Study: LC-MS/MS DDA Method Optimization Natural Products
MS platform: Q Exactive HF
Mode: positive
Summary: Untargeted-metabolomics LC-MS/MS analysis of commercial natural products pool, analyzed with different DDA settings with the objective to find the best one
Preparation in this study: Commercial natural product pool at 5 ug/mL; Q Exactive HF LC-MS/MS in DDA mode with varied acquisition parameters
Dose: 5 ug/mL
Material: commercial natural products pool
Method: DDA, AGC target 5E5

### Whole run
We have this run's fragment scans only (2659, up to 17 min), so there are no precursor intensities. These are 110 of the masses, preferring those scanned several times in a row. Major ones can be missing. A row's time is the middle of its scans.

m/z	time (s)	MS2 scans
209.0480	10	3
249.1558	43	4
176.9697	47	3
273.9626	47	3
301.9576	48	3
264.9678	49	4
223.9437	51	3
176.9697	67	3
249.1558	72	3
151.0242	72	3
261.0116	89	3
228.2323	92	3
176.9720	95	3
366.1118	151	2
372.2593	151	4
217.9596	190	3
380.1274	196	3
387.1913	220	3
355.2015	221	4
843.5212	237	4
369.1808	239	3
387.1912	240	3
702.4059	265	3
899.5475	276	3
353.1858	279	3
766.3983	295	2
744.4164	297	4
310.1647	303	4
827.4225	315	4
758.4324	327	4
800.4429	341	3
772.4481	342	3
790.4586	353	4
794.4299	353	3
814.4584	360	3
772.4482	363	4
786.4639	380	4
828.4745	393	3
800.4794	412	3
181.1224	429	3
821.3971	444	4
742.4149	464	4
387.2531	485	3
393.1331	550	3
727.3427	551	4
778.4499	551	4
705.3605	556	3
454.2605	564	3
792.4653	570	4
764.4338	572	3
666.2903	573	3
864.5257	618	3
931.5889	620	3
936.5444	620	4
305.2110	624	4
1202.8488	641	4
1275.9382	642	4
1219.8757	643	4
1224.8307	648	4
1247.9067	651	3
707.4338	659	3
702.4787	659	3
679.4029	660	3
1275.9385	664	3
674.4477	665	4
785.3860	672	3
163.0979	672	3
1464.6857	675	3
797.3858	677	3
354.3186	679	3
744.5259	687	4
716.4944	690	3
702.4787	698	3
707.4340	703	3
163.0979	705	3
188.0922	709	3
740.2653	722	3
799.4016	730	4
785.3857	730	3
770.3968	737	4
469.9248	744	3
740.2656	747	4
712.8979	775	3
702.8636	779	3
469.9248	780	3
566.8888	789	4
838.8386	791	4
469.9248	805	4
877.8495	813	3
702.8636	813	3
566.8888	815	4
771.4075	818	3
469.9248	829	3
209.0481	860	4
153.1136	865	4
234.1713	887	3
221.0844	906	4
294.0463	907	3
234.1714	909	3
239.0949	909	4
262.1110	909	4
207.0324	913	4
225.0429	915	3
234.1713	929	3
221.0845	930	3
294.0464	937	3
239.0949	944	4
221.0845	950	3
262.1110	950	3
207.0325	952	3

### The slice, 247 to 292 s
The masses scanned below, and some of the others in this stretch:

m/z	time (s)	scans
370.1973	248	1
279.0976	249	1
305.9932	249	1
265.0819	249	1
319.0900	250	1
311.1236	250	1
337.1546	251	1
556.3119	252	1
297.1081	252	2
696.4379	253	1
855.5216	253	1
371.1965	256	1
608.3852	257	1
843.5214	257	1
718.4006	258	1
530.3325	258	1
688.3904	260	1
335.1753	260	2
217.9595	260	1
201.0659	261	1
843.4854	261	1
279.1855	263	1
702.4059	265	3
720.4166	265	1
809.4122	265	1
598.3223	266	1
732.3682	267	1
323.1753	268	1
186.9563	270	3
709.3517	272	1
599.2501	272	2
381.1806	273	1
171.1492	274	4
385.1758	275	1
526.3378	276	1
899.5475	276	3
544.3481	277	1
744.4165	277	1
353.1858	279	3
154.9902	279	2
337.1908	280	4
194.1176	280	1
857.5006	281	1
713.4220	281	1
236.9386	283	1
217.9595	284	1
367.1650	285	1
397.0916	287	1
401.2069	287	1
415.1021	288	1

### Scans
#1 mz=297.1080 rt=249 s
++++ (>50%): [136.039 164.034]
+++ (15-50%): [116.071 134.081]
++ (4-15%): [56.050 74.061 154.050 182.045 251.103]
Tentative: methyl 2-[(3-formamido-2-hydroxybenzoyl)amino]-3-hydroxybutanoate (C13H16N2O6, [M+H]+), COC(=O)C(NC(=O)c1cccc(NC=O)c1O)C(C)O, or a close isomer.
Assigned peaks:
- 74.061: C3H8NO+
- 116.071: C5H10NO2+
- 134.081: C5H12NO3+
- 136.039: C7H6NO2+
- 154.050: C7H8NO3+
- 164.034: C8H6NO3+
- 182.045: C8H8NO4+
- 251.103: C12H15N2O4+

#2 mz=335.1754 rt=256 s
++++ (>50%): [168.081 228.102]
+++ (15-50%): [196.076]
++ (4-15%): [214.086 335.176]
C21H23N2O2+; most likely C21H22N2O2 as [M+H]+. No structure assigned. Estimated probability 0.86.
Structure candidates, most likely first:
- C=C(C(=O)OC)c1[nH]c2ccccc2c1CC[n+]1cccc(CC)c1 as [M]+ (6%)
- Lochnericine, CCC12CC(C(=O)OC)=C3Nc4ccccc4C34CCN(CC3OC31)C42 as [M+H-H2O]+ (5%)
- C=CC12C=CCN3CCC4(C(=C(C(=O)OC)C1)Nc1ccccc14)C32 as [M+H]+ (4%)
- something else (85%)
Assigned peaks:
- 168.081: C12H10N+
- 196.076: C13H10NO+
- 214.086: C13H12NO2+
- 228.102: C14H14NO2+
- 335.176: C21H23N2O2+ (precursor)

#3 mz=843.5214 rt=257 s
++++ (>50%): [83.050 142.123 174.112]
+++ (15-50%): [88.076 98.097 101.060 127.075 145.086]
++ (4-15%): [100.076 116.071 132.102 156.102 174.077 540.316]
Level 2: Spiramycin | C43H74N2O14 | [M+H]+ | C1C(OC2C(C)OC(OC3C(CC=O)CC(C)C(OC4CCC(N(C)C)C(C)O4)C=CC=CCC(C)OC(=O)CC(O)C3OC)C(O)C2N(C)C)OC(C)C(O)C1(C)O.
Assigned peaks:
- 83.050: C5H7O+
- 88.076: C4H10NO+
- 98.097: C6H12N+
- 100.076: C5H10NO+
- 101.060: C5H9O2+
- 116.071: C5H10NO2+
- 127.075: C7H11O2+
- 132.102: C6H14NO2+
- 142.123: C8H16NO+
- 145.086: C7H13O3+
- 156.102: C8H14NO2+
- 174.112: C8H16NO3+
- 540.316: C28H46NO9+

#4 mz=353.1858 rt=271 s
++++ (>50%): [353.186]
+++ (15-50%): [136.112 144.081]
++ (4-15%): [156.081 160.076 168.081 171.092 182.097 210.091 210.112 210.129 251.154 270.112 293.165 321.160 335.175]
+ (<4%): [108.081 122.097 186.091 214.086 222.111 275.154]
C21H25N2O3+; most likely C21H24N2O3 as [M+H]+. No structure assigned. Estimated probability 0.94.
Structure candidates for C21H24N2O3 [M+H]+, most likely first:
- 1,2-didehydro-3-hydroxy-2,3-dihydrotabersonine, CCC12C=CCN3CCC4(C(=Nc5ccccc54)C(O)(C(=O)OC)C1)C32 (38%)
- CCC1=CC2CN3CCC4(O)C(=Nc5ccccc54)C(C(=O)OC)(C2)C13 (5%)
- CCC12C=CCN3CCc4c([nH]c5ccccc45)C(C(=O)OC)(C1)OC32 (4%)
- something else (53%)
Assigned peaks:
- 108.081: C7H10N+
- 122.097: C8H12N+
- 136.112: C9H14N+
- 144.081: C10H10N+
- 156.081: C11H10N+
- 160.076: C10H10NO+
- 168.081: C12H10N+
- 171.092: C11H11N2+
- 182.097: C13H12N+
- 186.091: C12H12NO+
- 210.091: C14H12NO+
- 210.112: C11H16NO3+
- 210.129: C15H16N+
- 214.086: C13H12NO2+
- 251.154: C17H19N2+
- 270.112: C16H16NO3+
- 275.154: C19H19N2+
- 293.165: C19H21N2O+
- 321.160: C20H21N2O2+
- 335.175: C21H23N2O2+
- 353.186: C21H25N2O3+ (precursor)

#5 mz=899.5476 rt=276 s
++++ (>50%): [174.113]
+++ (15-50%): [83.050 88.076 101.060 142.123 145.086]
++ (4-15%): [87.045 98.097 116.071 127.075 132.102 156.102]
C46H79N2O15+; most likely C46H78N2O15 as [M+H]+. No structure assigned. Estimated probability 0.93. Class: Organooxygen compounds.
Structure candidates for C46H78N2O15 [M+H]+, most likely first:
- Spiramycin III, CCC(=O)OC1CC(=O)OC(C)CC=CC=CC(OC2CCC(N(C)C)C(C)O2)C(C)CC(CC=O)C(OC2OC(C)C(OC3CC(C)(O)C(O)C(C)O3)C(N(C)C)C2O)C1OC (48%)
- CCC(=O)OC1CC(=O)OC(C)CC=CC=CC(OC2CCC(N(C)C)C(C)O2)C(C)CC(OC=O)C(OC2OC(C)C(OC3CC(C)(O)C(O)C(C)O3)C(N(C)C)C2O)C1CC (3%)
- CCC(=O)OC1C(OC2C(CC=O)CC(C)C(OC3CCC(N(C)C)C(C)O3)C=CC=CCC(C)OC(=O)CC(O)C2OC)OC(C)C(OC2CC(C)(O)C(O)C(C)O2)C1N(C)C (3%)
- COC1C(OC(C)=O)CC(=O)OC(C)CC=CC=CC(OC2CCC(N(C)C)C(C)O2)C(C)CC(CC=O)C1OC1OC(C)C(OC2CC(C)(OC)C(O)C(C)O2)C(N(C)C)C1O (in silico) (3%)
- something else (43%)
Assigned peaks:
- 83.050: C5H7O+
- 87.045: C4H7O2+
- 88.076: C4H10NO+
- 98.097: C6H12N+
- 101.060: C5H9O2+
- 116.071: C5H10NO2+
- 127.075: C7H11O2+
- 132.102: C6H14NO2+
- 142.123: C8H16NO+
- 145.086: C7H13O3+
- 156.102: C8H14NO2+
- 174.113: C8H16NO3+

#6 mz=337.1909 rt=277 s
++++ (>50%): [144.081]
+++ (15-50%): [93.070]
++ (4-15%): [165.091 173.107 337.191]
Catharanthine, C21H24N2O2, [M+H]+, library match (level 2). SMILES CCC1=CC2CN3CCc4c([nH]c5ccccc45)C(C(=O)OC)(C2)C13 Stereochemistry is not determined.
Assigned peaks:
- 93.070: C7H9+
- 144.081: C10H10N+
- 165.091: C10H13O2+
- 173.107: C11H13N2+
- 337.191: C21H25N2O2+ (precursor)

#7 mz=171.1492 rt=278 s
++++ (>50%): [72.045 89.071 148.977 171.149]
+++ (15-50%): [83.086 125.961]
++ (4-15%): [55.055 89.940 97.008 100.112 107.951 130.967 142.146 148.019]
Tentatively 3-Cyclohexyl-1,1-dimethylurea, CN(C)C(=O)NC1CCCCC1 or a related isomer (C9H18N2O, [M+H]+). Estimated probability 0.57.
Structure candidates for C9H18N2O [M+H]+, most likely first:
- 3-Cyclohexyl-1,1-dimethylurea, CN(C)C(=O)NC1CCCCC1 (48%)
- something else (52%)
Assigned peaks:
- 55.055: C4H7+
- 72.045: C3H6NO+
- 83.086: C6H11+
- 89.071: C3H9N2O+
- 100.112: C6H14N+
- 171.149: C9H19N2O+ (precursor)

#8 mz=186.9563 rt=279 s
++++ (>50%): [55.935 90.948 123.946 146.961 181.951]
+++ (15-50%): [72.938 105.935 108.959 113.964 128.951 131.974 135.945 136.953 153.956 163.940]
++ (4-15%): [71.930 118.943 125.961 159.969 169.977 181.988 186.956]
Likely inorganic or metal-containing ion. Estimated probability 0.80.

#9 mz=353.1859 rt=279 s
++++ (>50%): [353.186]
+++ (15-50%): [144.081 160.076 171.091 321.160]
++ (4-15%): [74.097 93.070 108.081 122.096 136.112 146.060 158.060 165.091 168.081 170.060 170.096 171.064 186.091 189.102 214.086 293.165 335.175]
C21H25N2O3+; most likely C21H24N2O3 as [M+H]+. No structure assigned. Estimated probability 0.76.
Structure candidates for C21H24N2O3 [M+H]+, most likely first:
- 16-hydroxytabersonine, CCC12C=CCN3CCC4(C(=C(C(=O)OC)C1)Nc1cc(O)ccc14)C32 (10%)
- CCC1=CC2CN3CCC4(O)C(=Nc5ccccc54)C(C(=O)OC)(C2)C13 (6%)
- CCC1=CC2CN3CCc4c([nH]c5ccc(O)cc45)C(C(=O)OC)(C2)C13 (5%)
- 1,2-didehydro-3-hydroxy-2,3-dihydrotabersonine, CCC12C=CCN3CCC4(C(=Nc5ccccc54)C(O)(C(=O)OC)C1)C32 (4%)
- something else (75%)
Assigned peaks:
- 74.097: C4H12N+
- 93.070: C7H9+
- 108.081: C7H10N+
- 122.096: C8H12N+
- 136.112: C9H14N+
- 144.081: C10H10N+
- 146.060: C9H8NO+
- 158.060: C10H8NO+
- 160.076: C10H10NO+
- 165.091: C10H13O2+
- 168.081: C12H10N+
- 170.060: C11H8NO+
- 170.096: C12H12N+
- 171.091: C11H11N2+
- 186.091: C12H12NO+
- 189.102: C11H13N2O+
- 214.086: C13H12NO2+
- 293.165: C19H21N2O+
- 321.160: C20H21N2O2+
- 353.186: C21H25N2O3+ (precursor)

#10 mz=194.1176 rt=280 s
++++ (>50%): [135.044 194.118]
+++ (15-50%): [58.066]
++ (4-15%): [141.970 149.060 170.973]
C11H16NO2+; most likely C11H15NO2 as [M+H]+. No structure assigned. This scan alone may not settle the call. Estimated probability 0.78.
Assigned peaks:
- 58.066: C3H8N+
- 135.044: C8H7O2+
- 149.060: C9H9O2+
- 194.118: C11H16NO2+ (precursor)

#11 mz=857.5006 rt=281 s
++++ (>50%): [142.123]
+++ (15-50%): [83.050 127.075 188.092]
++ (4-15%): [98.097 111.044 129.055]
Tentative composition C43H73N2O15+. Estimated probability 0.74. Class: Organooxygen compounds.
Assigned peaks:
- 83.050: C5H7O+
- 98.097: C6H12N+
- 111.044: C6H7O2+
- 127.075: C7H11O2+
- 129.055: C6H9O3+
- 142.123: C8H16NO+
- 188.092: C8H14NO4+

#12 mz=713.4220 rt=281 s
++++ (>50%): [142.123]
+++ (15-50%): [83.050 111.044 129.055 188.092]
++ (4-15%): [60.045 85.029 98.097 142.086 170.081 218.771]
Tentative composition C36H61N2O12+. Estimated probability 0.77.
Assigned peaks:
- 60.045: C2H6NO+
- 83.050: C5H7O+
- 85.029: C4H5O2+
- 98.097: C6H12N+
- 111.044: C6H7O2+
- 129.055: C6H9O3+
- 142.086: C7H12NO2+
- 142.123: C8H16NO+
- 170.081: C8H12NO3+
- 188.092: C8H14NO4+

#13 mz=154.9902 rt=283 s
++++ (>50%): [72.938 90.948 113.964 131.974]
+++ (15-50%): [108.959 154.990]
Likely inorganic or metal-containing ion. Estimated probability 0.80.

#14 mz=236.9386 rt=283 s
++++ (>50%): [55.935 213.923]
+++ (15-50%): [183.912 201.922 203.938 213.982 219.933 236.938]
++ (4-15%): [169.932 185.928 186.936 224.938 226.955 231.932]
Likely inorganic or metal-containing ion. Estimated probability 0.80.

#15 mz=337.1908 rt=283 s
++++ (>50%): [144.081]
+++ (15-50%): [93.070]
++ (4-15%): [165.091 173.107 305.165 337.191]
Catharanthine, C21H24N2O2, [M+H]+, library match (level 2). SMILES CCC1=CC2CN3CCc4c([nH]c5ccccc45)C(C(=O)OC)(C2)C13. (Alkaloids and derivatives > Ibogan-type alkaloids).
Assigned peaks:
- 93.070: C7H9+
- 144.081: C10H10N+
- 165.091: C10H13O2+
- 173.107: C11H13N2+
- 305.165: C20H21N2O+
- 337.191: C21H25N2O2+ (precursor)

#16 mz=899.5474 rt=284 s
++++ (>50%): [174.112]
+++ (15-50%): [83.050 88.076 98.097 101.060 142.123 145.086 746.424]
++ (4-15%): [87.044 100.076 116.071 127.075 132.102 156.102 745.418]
C46H79N2O15+; most likely C46H78N2O15 as [M+H]+. No structure assigned. Estimated probability 0.92.
Structure candidates for C46H78N2O15 [M+H]+, most likely first:
- Spiramycin III, CCC(=O)OC1CC(=O)OC(C)CC=CC=CC(OC2CCC(N(C)C)C(C)O2)C(C)CC(CC=O)C(OC2OC(C)C(OC3CC(C)(O)C(O)C(C)O3)C(N(C)C)C2O)C1OC (48%)
- CCC(=O)OC1CC(=O)OC(C)CC=CC=CC(OC2CCC(N(C)C)C(C)O2)C(C)CC(OC=O)C(OC2OC(C)C(OC3CC(C)(O)C(O)C(C)O3)C(N(C)C)C2O)C1CC (3%)
- CCC(=O)OC1C(OC2C(CC=O)CC(C)C(OC3CCC(N(C)C)C(C)O3)C=CC=CCC(C)OC(=O)CC(O)C2OC)OC(C)C(OC2CC(C)(O)C(O)C(C)O2)C1N(C)C (3%)
- COC1C(OC(C)=O)CC(=O)OC(C)CC=CC=CC(OC2CCC(N(C)C)C(C)O2)C(C)CC(CC=O)C1OC1OC(C)C(OC2CC(C)(OC)C(O)C(C)O2)C(N(C)C)C1O (in silico) (3%)
- something else (43%)
Assigned peaks:
- 83.050: C5H7O+
- 87.044: C4H7O2+
- 88.076: C4H10NO+
- 98.097: C6H12N+
- 100.076: C5H10NO+
- 101.060: C5H9O2+
- 116.071: C5H10NO2+
- 127.075: C7H11O2+
- 132.102: C6H14NO2+
- 142.123: C8H16NO+
- 145.086: C7H13O3+
- 156.102: C8H14NO2+
- 174.112: C8H16NO3+

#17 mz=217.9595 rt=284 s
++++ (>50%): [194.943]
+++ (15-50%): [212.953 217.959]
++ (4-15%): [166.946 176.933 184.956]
Likely inorganic or metal-containing ion. Estimated probability 0.80.

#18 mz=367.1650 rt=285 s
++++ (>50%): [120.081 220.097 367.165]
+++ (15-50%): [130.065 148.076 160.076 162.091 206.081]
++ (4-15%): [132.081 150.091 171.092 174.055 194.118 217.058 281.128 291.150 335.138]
Composition C21H23N2O4+; not identified further. Estimated probability 0.99.
Assigned peaks:
- 120.081: C8H10N+
- 130.065: C9H8N+
- 132.081: C9H10N+
- 148.076: C9H10NO+
- 150.091: C9H12NO+
- 160.076: C10H10NO+
- 162.091: C10H12NO+
- 171.092: C11H11N2+
- 174.055: C10H8NO2+
- 194.118: C11H16NO2+
- 206.081: C11H12NO3+
- 220.097: C12H14NO3+
- 281.128: C17H17N2O2+
- 291.150: C19H19N2O+
- 367.165: C21H23N2O4+ (precursor)

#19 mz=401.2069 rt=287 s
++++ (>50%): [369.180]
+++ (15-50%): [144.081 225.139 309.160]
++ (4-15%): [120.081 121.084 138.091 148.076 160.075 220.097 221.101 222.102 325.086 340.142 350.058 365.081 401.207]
Composition C22H29N2O5+; not identified further. This scan alone may not settle the call.

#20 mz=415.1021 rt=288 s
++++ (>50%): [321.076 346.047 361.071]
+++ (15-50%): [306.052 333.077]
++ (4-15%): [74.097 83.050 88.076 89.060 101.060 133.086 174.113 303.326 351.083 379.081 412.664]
[M+H]+ of C21H18O9, probably Adriamycinone, COc1cccc2c1C(=O)c1c(O)c3c(c(O)c1C2=O)CC(O)(C(=O)CO)CC3O. Estimated probability 0.78. Class: Naphthacenes.
Structure candidates for C21H18O9 [M+H]+, most likely first:
- Adriamycinone, COc1cccc2c1C(=O)c1c(O)c3c(c(O)c1C2=O)CC(O)(C(=O)CO)CC3O (78%)
- something else (22%)
Assigned peaks:
- 83.050: C5H7O+
- 89.060: C4H9O2+
- 101.060: C5H9O2+
- 306.052: C18H10O5+•
- 321.076: C19H13O5+
- 333.077: C20H13O5+
- 361.071: C21H13O6+
- 379.081: C21H15O7+

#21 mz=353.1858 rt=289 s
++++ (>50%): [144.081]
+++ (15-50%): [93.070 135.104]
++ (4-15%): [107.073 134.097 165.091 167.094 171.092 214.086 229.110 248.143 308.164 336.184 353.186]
C21H25N2O3+; most likely C21H24N2O3 as [M+H]+. No structure assigned. Estimated probability 0.98.
Assigned peaks:
- 93.070: C7H9+
- 107.073: C7H9N+•
- 134.097: C9H12N+
- 135.104: C9H13N+•
- 144.081: C10H10N+
- 165.091: C10H13O2+
- 171.092: C11H11N2+
- 214.086: C13H12NO2+
- 229.110: C14H15NO2+•
- 248.143: C18H18N+
- 308.164: C20H22NO2+
- 353.186: C21H25N2O3+ (precursor)

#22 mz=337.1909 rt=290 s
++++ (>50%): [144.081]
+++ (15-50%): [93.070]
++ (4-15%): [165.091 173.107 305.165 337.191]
[M+H]+, C21H24N2O2, CCC1=CC2CN3CCc4c([nH]c5ccccc45)C(C(=O)OC)(C2)C13, Catharanthine [level 2].
Assigned peaks:
- 93.070: C7H9+
- 144.081: C10H10N+
- 165.091: C10H13O2+
- 173.107: C11H13N2+
- 305.165: C20H21N2O+
- 337.191: C21H25N2O2+ (precursor)

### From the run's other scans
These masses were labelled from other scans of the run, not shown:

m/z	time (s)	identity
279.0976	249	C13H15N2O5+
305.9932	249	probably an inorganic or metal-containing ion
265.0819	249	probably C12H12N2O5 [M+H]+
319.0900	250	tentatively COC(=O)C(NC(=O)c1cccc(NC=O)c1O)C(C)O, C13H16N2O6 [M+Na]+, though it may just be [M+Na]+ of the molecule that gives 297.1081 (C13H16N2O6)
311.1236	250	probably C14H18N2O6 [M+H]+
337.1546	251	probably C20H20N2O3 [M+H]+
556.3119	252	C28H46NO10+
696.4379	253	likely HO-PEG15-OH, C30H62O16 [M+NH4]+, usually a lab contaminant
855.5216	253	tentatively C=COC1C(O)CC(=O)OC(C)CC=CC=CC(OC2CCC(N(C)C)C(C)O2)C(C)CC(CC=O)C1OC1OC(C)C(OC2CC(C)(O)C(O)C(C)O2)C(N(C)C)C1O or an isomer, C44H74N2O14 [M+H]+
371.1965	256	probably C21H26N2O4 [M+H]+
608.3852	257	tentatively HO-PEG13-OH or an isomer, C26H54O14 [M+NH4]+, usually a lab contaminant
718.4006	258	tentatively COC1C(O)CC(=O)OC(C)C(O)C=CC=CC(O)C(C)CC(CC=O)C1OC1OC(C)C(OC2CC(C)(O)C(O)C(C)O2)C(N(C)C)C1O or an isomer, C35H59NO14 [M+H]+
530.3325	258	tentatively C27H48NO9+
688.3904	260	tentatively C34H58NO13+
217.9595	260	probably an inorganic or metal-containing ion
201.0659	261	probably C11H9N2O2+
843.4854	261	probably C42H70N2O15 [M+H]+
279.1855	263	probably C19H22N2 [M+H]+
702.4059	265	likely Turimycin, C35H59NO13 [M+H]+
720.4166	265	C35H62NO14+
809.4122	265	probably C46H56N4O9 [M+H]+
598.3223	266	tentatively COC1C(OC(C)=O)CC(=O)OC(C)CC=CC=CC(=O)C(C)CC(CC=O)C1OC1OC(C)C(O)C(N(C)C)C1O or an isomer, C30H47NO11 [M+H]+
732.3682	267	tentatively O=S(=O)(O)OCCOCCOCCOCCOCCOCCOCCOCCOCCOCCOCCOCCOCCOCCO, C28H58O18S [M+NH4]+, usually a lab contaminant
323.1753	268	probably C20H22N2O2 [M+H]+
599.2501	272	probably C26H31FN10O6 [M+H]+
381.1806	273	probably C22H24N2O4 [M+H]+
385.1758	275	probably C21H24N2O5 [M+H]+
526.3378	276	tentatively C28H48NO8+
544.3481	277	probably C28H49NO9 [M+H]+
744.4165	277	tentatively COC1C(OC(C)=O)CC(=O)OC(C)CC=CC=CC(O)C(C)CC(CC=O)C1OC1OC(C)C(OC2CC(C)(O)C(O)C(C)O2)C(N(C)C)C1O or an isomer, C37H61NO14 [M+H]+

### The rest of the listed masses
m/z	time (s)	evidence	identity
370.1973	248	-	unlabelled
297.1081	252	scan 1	tentatively methyl 2-[(3-formamido-2-hydroxybenzoyl)amino]-3-hydroxybutanoate or an isomer, C13H16N2O6 [M+H]+
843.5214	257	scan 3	putatively Spiramycin, C43H74N2O14 [M+H]+
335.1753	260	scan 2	probably C21H22N2O2 [M+H]+
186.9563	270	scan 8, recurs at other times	probably an inorganic or metal-containing ion (perhaps background, or a peak's tail)
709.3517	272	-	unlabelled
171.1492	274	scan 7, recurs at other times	tentatively 3-Cyclohexyl-1,1-dimethylurea or an isomer, C9H18N2O [M+H]+ (perhaps background, or a peak's tail)
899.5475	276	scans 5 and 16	probably C46H78N2O15 [M+H]+
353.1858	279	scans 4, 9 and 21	probably C21H24N2O3 [M+H]+
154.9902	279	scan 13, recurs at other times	probably an inorganic or metal-containing ion (perhaps background, or a peak's tail)
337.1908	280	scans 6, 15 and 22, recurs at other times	putatively Catharanthine, C21H24N2O2 [M+H]+ (perhaps background, or a peak's tail)
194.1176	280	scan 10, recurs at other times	probably C11H15NO2 [M+H]+ (perhaps background, or a peak's tail)
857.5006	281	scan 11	tentatively C43H73N2O15+
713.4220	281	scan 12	tentatively C36H61N2O12+
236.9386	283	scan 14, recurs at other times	probably an inorganic or metal-containing ion (perhaps background, or a peak's tail)
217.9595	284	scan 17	probably an inorganic or metal-containing ion
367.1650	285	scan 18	C21H23N2O4+
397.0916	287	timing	probably [M+H-H2O]+ of the molecule that gives 415.1021 (likely Adriamycinone)
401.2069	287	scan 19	probably C22H29N2O5+
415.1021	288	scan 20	likely Adriamycinone, C21H18O9 [M+H]+

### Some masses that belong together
- At 288 s, 2 masses probably come from one molecule, likely Adriamycinone (C21H18O9): 415.1021 [M+H]+ and 397.0916 [M+H-H2O]+.